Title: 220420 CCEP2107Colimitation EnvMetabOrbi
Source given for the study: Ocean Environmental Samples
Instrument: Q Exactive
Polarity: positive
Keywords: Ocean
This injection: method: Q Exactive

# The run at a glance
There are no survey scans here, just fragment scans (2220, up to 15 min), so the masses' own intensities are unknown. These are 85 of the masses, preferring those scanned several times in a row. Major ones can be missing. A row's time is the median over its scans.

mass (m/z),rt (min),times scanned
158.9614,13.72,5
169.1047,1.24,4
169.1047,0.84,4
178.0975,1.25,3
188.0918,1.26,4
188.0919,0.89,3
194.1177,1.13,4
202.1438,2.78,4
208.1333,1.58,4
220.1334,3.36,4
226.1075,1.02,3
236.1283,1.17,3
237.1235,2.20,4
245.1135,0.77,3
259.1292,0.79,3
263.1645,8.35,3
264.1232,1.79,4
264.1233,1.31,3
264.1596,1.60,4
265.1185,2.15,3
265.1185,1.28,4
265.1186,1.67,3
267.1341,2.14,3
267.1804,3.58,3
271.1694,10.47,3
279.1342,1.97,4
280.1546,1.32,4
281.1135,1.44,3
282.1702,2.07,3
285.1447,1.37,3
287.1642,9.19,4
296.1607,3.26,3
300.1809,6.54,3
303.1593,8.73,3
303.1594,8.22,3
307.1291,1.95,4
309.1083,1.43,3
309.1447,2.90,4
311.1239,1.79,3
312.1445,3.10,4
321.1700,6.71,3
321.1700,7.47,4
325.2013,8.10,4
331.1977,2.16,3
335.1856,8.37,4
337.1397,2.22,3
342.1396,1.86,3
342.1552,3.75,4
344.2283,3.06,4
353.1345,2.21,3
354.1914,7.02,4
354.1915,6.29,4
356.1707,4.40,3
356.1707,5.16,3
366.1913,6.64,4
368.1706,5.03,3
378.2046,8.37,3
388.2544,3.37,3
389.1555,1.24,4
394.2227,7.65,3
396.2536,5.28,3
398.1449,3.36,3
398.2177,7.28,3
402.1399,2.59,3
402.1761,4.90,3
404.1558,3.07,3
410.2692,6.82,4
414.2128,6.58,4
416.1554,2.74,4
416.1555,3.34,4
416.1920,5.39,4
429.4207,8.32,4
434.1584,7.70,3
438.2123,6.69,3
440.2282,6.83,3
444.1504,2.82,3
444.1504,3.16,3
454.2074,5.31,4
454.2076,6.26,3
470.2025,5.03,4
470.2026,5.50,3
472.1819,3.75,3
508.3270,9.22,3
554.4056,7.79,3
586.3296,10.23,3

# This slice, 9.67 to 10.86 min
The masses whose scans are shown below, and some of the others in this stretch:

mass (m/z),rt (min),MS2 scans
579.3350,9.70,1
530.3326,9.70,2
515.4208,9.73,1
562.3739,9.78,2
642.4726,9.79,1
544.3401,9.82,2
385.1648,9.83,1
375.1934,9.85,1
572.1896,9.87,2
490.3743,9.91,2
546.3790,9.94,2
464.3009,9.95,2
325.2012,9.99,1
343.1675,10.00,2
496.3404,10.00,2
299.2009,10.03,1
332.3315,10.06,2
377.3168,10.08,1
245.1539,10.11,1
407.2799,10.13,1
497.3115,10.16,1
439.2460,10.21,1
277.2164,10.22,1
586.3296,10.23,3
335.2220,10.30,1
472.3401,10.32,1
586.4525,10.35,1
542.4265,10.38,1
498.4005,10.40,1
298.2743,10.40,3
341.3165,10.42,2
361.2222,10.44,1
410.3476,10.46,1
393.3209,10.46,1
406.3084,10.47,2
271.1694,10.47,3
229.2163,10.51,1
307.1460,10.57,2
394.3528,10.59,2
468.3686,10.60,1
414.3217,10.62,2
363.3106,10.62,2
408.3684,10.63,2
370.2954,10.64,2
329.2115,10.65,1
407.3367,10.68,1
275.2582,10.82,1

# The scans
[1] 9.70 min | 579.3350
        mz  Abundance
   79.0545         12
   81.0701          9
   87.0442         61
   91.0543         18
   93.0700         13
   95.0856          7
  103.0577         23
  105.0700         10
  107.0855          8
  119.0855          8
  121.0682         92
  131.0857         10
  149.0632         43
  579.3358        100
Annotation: Ranked ion formulas (unconfirmed): C32H51O7S+, score 0.83. Assuming C32H51O7S+: fragment formulas: 149.0632 C6H13O2S+, 131.0857 C10H11+, 121.0682 C5H13OS+, 119.0855 C9H11+, 107.0855 C8H11+, 105.0700 C8H9+, 103.0577 C5H11S+, 95.0856 C7H11+, 93.0700 C7H9+, 91.0543 C7H7+, 87.0442 C4H7O2+, 81.0701 C6H9+, 79.0545 C6H7+. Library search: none.

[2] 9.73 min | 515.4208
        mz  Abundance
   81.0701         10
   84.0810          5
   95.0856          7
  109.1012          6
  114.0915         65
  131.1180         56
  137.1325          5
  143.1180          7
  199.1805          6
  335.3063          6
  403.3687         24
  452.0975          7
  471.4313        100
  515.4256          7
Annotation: Ion C32H55N2O3+, likely [M+H]+ of C32H54N2O3; structure open. Confidence 0.94. Class: Prenol lipids.
Fragment ions:
- 515.4256 = C32H55N2O3+ (precursor)
- 471.4313 = C31H55N2O+
- 403.3687 = C26H47N2O+
- 335.3063 = C21H39N2O+
- 199.1805 = C11H23N2O+
- 143.1180 = C7H15N2O+
- 137.1325 = C10H17+
- 131.1180 = C6H15N2O+
- 114.0915 = C6H12NO+
- 109.1012 = C8H13+
- 95.0856 = C7H11+
- 84.0810 = C5H10N+
- 81.0701 = C6H9+

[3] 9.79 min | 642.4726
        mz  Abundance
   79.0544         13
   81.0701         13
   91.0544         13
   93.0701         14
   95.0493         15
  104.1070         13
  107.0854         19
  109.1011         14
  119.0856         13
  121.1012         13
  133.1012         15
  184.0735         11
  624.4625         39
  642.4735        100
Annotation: Composition C39H64NO6+; not identified further. Confidence 0.97.
Fragment ions:
- 642.4735 = C39H64NO6+ (precursor)
- 624.4625 = C39H62NO5+
- 133.1012 = C10H13+
- 121.1012 = C9H13+
- 119.0856 = C9H11+
- 109.1011 = C8H13+
- 107.0854 = C8H11+
- 104.1070 = C5H14NO+
- 95.0493 = C6H7O+
- 93.0701 = C7H9+
- 91.0544 = C7H7+
- 81.0701 = C6H9+
- 79.0544 = C6H7+

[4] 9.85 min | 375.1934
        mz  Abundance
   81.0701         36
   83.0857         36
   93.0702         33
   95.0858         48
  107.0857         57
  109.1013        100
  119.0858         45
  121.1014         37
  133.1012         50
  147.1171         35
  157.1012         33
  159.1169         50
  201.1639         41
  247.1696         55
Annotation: Composition C20H32KO4+; not identified further. Confidence 0.90.
Fragment ions:
- 247.1696 = C16H23O2+
- 201.1639 = C15H21+
- 159.1169 = C12H15+
- 157.1012 = C12H13+
- 147.1171 = C11H15+
- 133.1012 = C10H13+
- 121.1014 = C9H13+
- 119.0858 = C9H11+
- 109.1013 = C8H13+
- 107.0857 = C8H11+
- 95.0858 = C7H11+
- 93.0702 = C7H9+
- 83.0857 = C6H11+
- 81.0701 = C6H9+

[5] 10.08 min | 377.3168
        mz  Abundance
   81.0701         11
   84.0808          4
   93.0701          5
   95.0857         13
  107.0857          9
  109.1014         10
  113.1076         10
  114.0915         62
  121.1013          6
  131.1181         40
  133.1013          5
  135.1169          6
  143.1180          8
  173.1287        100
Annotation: Ion C23H41N2O2+, likely [M+H]+ of C23H40N2O2; structure open. Confidence 0.96. Class: Prenol lipids.
Fragment ions:
- 173.1287 = C8H17N2O2+
- 143.1180 = C7H15N2O+
- 135.1169 = C10H15+
- 133.1013 = C10H13+
- 131.1181 = C6H15N2O+
- 121.1013 = C9H13+
- 114.0915 = C6H12NO+
- 113.1076 = C6H13N2+
- 109.1014 = C8H13+
- 107.0857 = C8H11+
- 95.0857 = C7H11+
- 93.0701 = C7H9+
- 84.0808 = C5H10N+
- 81.0701 = C6H9+

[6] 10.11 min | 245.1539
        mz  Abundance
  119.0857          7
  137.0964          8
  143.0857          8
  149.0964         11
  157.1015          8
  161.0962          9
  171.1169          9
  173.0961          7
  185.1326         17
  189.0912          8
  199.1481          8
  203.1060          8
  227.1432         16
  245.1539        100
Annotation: Composition C16H21O2+; not identified further. Confidence 1.00.
Fragment ions:
- 245.1539 = C16H21O2+ (precursor)
- 227.1432 = C16H19O+
- 203.1060 = C13H15O2+
- 199.1481 = C15H19+
- 189.0912 = C12H13O2+
- 185.1326 = C14H17+
- 173.0961 = C12H13O+
- 171.1169 = C13H15+
- 161.0962 = C11H13O+
- 157.1015 = C12H13+
- 149.0964 = C10H13O+
- 143.0857 = C11H11+
- 137.0964 = C9H13O+
- 119.0857 = C9H11+

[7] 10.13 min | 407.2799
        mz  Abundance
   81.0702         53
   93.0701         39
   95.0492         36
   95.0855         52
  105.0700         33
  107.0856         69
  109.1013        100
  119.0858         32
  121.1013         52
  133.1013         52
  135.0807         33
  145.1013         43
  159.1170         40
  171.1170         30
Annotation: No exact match. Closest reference: 5-(4-acetyloxy-3-hydroxy-2,5,5,8a-tetramethyl-3,4,4a,6,7,8-hexahydronaphthalen-1-yl)-3-methylpentanoic acid, CC(=O)OC1C(O)C(C)=C(CCC(C)CC(=O)O)C2(C)CCCC(C)(C)C12 ([M+H]+ 381.2636), shifted by +26.0157 (+C2H2). (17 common, 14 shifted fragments) That gives C24H38O5 ([M+H]+). The scaffold is a hypothesis.
Fragment ions:
- 171.1170 = C13H15+
- 159.1170 = C12H15+
- 145.1013 = C11H13+
- 135.0807 = C9H11O+
- 133.1013 = C10H13+
- 121.1013 = C9H13+
- 119.0858 = C9H11+
- 109.1013 = C8H13+
- 107.0856 = C8H11+
- 105.0700 = C8H9+
- 95.0855 = C7H11+
- 95.0492 = C6H7O+
- 93.0701 = C7H9+
- 81.0702 = C6H9+

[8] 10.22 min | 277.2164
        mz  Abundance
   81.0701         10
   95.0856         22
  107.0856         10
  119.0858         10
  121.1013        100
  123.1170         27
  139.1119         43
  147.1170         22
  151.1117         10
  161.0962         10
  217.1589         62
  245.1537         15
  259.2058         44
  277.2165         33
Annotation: Composition C18H29O2+; not identified further. May be an in-source fragment. Confidence 1.00.
Fragment ions:
- 277.2165 = C18H29O2+ (precursor)
- 259.2058 = C18H27O+
- 217.1589 = C15H21O+
- 161.0962 = C11H13O+
- 151.1117 = C10H15O+
- 147.1170 = C11H15+
- 139.1119 = C9H15O+
- 123.1170 = C9H15+
- 121.1013 = C9H13+
- 119.0858 = C9H11+
- 107.0856 = C8H11+
- 95.0856 = C7H11+
- 81.0701 = C6H9+

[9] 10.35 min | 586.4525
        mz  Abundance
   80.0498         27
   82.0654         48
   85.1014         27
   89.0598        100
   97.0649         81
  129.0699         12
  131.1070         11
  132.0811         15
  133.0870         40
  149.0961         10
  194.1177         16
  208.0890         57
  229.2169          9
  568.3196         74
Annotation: Best ion formula, uncertain: C29H64NO10+. Confidence 0.89.
Fragment ions:
- 229.2169 = C14H29O2+
- 194.1177 = C11H16NO2+
- 149.0961 = C10H13O+
- 133.0870 = C6H13O3+
- 131.1070 = C7H15O2+
- 129.0699 = C10H9+
- 97.0649 = C6H9O+
- 89.0598 = C4H9O2+
- 85.1014 = C6H13+

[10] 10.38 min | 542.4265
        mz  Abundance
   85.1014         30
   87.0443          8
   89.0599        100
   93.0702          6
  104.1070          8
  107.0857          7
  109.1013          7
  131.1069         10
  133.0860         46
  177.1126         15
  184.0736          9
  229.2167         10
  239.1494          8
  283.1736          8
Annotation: Ion C27H60NO9+, likely [M+NH4]+ of C27H56O9; structure open. Confidence 0.94. Class: Organooxygen compounds.
Fragment ions:
- 239.1494 = C10H23O6+
- 229.2167 = C14H29O2+
- 177.1126 = C8H17O4+
- 133.0860 = C6H13O3+
- 131.1069 = C7H15O2+
- 109.1013 = C8H13+
- 107.0857 = C8H11+
- 93.0702 = C7H9+
- 89.0599 = C4H9O2+
- 87.0443 = C4H7O2+
- 85.1014 = C6H13+
Chance of each structure for C27H56O9 [M+NH4]+:
- CCCCCCCCCCCOCCOCCOCCOCCOCCOCCOCCOCCO, p=0.52
- something else, p=0.48

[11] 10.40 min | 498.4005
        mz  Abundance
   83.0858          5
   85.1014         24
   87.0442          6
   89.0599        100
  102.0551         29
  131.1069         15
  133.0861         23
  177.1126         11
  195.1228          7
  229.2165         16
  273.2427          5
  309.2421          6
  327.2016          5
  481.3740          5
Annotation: Composition C25H56NO8+; not identified further. Confidence 1.00. Class: Organooxygen compounds.
Fragment ions:
- 481.3740 = C25H53O8+
- 327.2016 = C14H31O8+
- 273.2427 = C16H33O3+
- 229.2165 = C14H29O2+
- 195.1228 = C8H19O5+
- 177.1126 = C8H17O4+
- 133.0861 = C6H13O3+
- 131.1069 = C7H15O2+
- 89.0599 = C4H9O2+
- 87.0442 = C4H7O2+
- 85.1014 = C6H13+
- 83.0858 = C6H11+

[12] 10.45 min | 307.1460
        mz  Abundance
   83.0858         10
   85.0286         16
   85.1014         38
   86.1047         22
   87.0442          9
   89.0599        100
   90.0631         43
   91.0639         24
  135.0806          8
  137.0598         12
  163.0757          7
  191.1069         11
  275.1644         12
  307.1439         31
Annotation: Low-mass fragments fit 137.0598 C8H9O2+, 135.0806 C9H11O+, 89.0599 C4H9O2+, 87.0442 C4H7O2+, 85.1014 C6H13+, 85.0286 C4H5O2+, 83.0858 C6H11+. Formula: undetermined. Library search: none.

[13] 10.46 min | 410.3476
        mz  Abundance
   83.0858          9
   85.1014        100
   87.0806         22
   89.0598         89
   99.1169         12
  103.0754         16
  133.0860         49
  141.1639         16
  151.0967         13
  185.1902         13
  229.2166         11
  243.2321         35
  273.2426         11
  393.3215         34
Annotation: [M+NH4]+ of C21H44O6; a weak lead is 2-[2-[2-[2-(2-undecoxyethoxy)ethoxy]ethoxy]ethoxy]ethanol, CCCCCCCCCCCOCCOCCOCCOCCOCCO or something close to it. Confidence 0.50. Class: Organooxygen compounds.
Fragment ions:
- 393.3215 = C21H45O6+
- 185.1902 = C12H25O+
- 151.0967 = C6H15O4+
- 141.1639 = C10H21+
- 103.0754 = C5H11O2+
- 99.1169 = C7H15+
- 87.0806 = C5H11O+
- 85.1014 = C6H13+
- 83.0858 = C6H11+

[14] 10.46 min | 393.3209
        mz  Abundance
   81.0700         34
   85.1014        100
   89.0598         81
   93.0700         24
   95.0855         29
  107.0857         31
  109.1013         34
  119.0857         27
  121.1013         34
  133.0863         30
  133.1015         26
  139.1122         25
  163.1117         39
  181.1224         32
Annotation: Comes out with scan 13, and the two masses fit one molecule, C21H44O6, as [M+NH4]+ there and [M+H]+ here. That would make the ion C21H45O6+.
Fragment ions:
- 181.1224 = C11H17O2+
- 163.1117 = C11H15O+
- 139.1122 = C9H15O+
- 133.1015 = C10H13+
- 121.1013 = C9H13+
- 119.0857 = C9H11+
- 109.1013 = C8H13+
- 107.0857 = C8H11+
- 95.0855 = C7H11+
- 93.0700 = C7H9+
- 85.1014 = C6H13+
- 81.0700 = C6H9+

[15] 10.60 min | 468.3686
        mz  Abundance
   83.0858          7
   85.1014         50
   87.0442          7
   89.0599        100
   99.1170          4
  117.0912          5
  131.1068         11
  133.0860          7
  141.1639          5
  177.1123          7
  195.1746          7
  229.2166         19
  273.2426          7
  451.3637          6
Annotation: Composition C27H50NO5+; not identified further. Confidence 0.92.
Fragment ions:
- 273.2426 = C16H33O3+
- 229.2166 = C14H29O2+
- 195.1746 = C13H23O+
- 141.1639 = C10H21+
- 131.1068 = C7H15O2+
- 117.0912 = C6H13O2+
- 99.1170 = C7H15+
- 87.0442 = C4H7O2+
- 85.1014 = C6H13+
- 83.0858 = C6H11+

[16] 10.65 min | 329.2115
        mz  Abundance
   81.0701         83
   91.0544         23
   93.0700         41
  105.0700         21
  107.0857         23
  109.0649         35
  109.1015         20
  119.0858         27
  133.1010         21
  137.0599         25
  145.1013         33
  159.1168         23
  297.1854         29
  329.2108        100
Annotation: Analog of dydrogesterone (CC(=O)C1CCC2C3C=CC4=CC(=O)CCC4(C)C3CCC12C); mass difference +15.9949, +O. 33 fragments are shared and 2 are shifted. That gives C21H28O3 ([M+H]+). Treat the relationship as a lead only.
Fragment ions:
- 329.2108 = C21H29O3+ (precursor)
- 159.1168 = C12H15+
- 145.1013 = C11H13+
- 137.0599 = C8H9O2+
- 133.1010 = C10H13+
- 119.0858 = C9H11+
- 109.1015 = C8H13+
- 109.0649 = C7H9O+
- 107.0857 = C8H11+
- 105.0700 = C8H9+
- 93.0700 = C7H9+
- 91.0544 = C7H7+
- 81.0701 = C6H9+

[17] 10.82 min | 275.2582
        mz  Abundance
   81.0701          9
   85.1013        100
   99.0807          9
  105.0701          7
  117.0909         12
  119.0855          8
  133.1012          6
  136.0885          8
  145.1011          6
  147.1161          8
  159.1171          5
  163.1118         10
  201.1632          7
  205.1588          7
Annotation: Ion C16H35O3+, likely [M+H]+ of C16H34O3; structure open. Confidence 0.94. Class: Organooxygen compounds.
Fragment ions:
- 117.0909 = C6H13O2+
- 99.0807 = C6H11O+
- 85.1013 = C6H13+
- 81.0701 = C6H9+

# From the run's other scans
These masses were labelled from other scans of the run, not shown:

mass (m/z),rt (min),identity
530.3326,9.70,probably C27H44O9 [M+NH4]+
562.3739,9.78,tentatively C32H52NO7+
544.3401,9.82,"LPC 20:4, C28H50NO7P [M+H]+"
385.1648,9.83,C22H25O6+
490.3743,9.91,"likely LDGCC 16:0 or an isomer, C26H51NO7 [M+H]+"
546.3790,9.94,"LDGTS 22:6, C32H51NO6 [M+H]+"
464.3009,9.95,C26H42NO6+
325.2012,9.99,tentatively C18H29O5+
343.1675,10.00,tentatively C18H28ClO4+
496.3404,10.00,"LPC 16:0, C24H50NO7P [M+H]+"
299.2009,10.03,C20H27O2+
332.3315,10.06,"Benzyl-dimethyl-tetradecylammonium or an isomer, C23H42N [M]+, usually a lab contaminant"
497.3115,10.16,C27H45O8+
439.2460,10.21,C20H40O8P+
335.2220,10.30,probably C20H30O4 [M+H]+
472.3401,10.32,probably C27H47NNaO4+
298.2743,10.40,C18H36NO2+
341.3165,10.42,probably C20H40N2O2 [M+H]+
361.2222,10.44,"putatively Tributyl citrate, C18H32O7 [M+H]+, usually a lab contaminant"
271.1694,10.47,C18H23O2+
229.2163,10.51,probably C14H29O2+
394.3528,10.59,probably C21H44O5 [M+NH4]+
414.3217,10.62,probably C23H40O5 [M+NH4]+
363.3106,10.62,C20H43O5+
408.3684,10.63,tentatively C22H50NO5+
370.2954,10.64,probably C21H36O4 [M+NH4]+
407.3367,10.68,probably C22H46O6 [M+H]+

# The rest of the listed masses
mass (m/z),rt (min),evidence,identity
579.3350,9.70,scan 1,unknown
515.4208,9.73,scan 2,probably C32H54N2O3 [M+H]+
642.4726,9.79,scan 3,C39H64NO6+
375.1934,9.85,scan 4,C20H32KO4+
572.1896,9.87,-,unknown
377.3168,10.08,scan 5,probably C23H40N2O2 [M+H]+
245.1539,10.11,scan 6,C16H21O2+
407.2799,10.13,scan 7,probably C24H38O5 [M+H]+
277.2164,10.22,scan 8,C18H29O2+
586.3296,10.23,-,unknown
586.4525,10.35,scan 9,"tentatively C29H64NO10+, in a PEG-type series, so probably a contaminant"
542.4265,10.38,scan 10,"probably C27H56O9 [M+NH4]+, in a PEG-type series, so probably a contaminant"
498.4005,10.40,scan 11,"C25H56NO8+, in a PEG-type series, so probably a contaminant"
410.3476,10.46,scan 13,"tentatively 2-[2-[2-[2-(2-undecoxyethoxy)ethoxy]ethoxy]ethoxy]ethanol or an isomer, C21H44O6 [M+NH4]+, usually a lab contaminant"
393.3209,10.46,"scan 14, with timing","probably [M+H]+ of the molecule that gives 410.3476 (C21H44O6), usually a lab contaminant"
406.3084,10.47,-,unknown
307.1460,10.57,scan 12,unknown
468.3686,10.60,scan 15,C27H50NO5+
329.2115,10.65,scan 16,probably C21H28O3 [M+H]+
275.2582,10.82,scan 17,probably C16H34O3 [M+H]+

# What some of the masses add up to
- At 10.46 min, 2 masses probably come from one molecule, tentatively 2-[2-[2-[2-(2-undecoxyethoxy)ethoxy]ethoxy]ethoxy]ethanol or an isomer (C21H44O6), usually a lab contaminant: 410.3476 [M+NH4]+ and 393.3209 [M+H]+.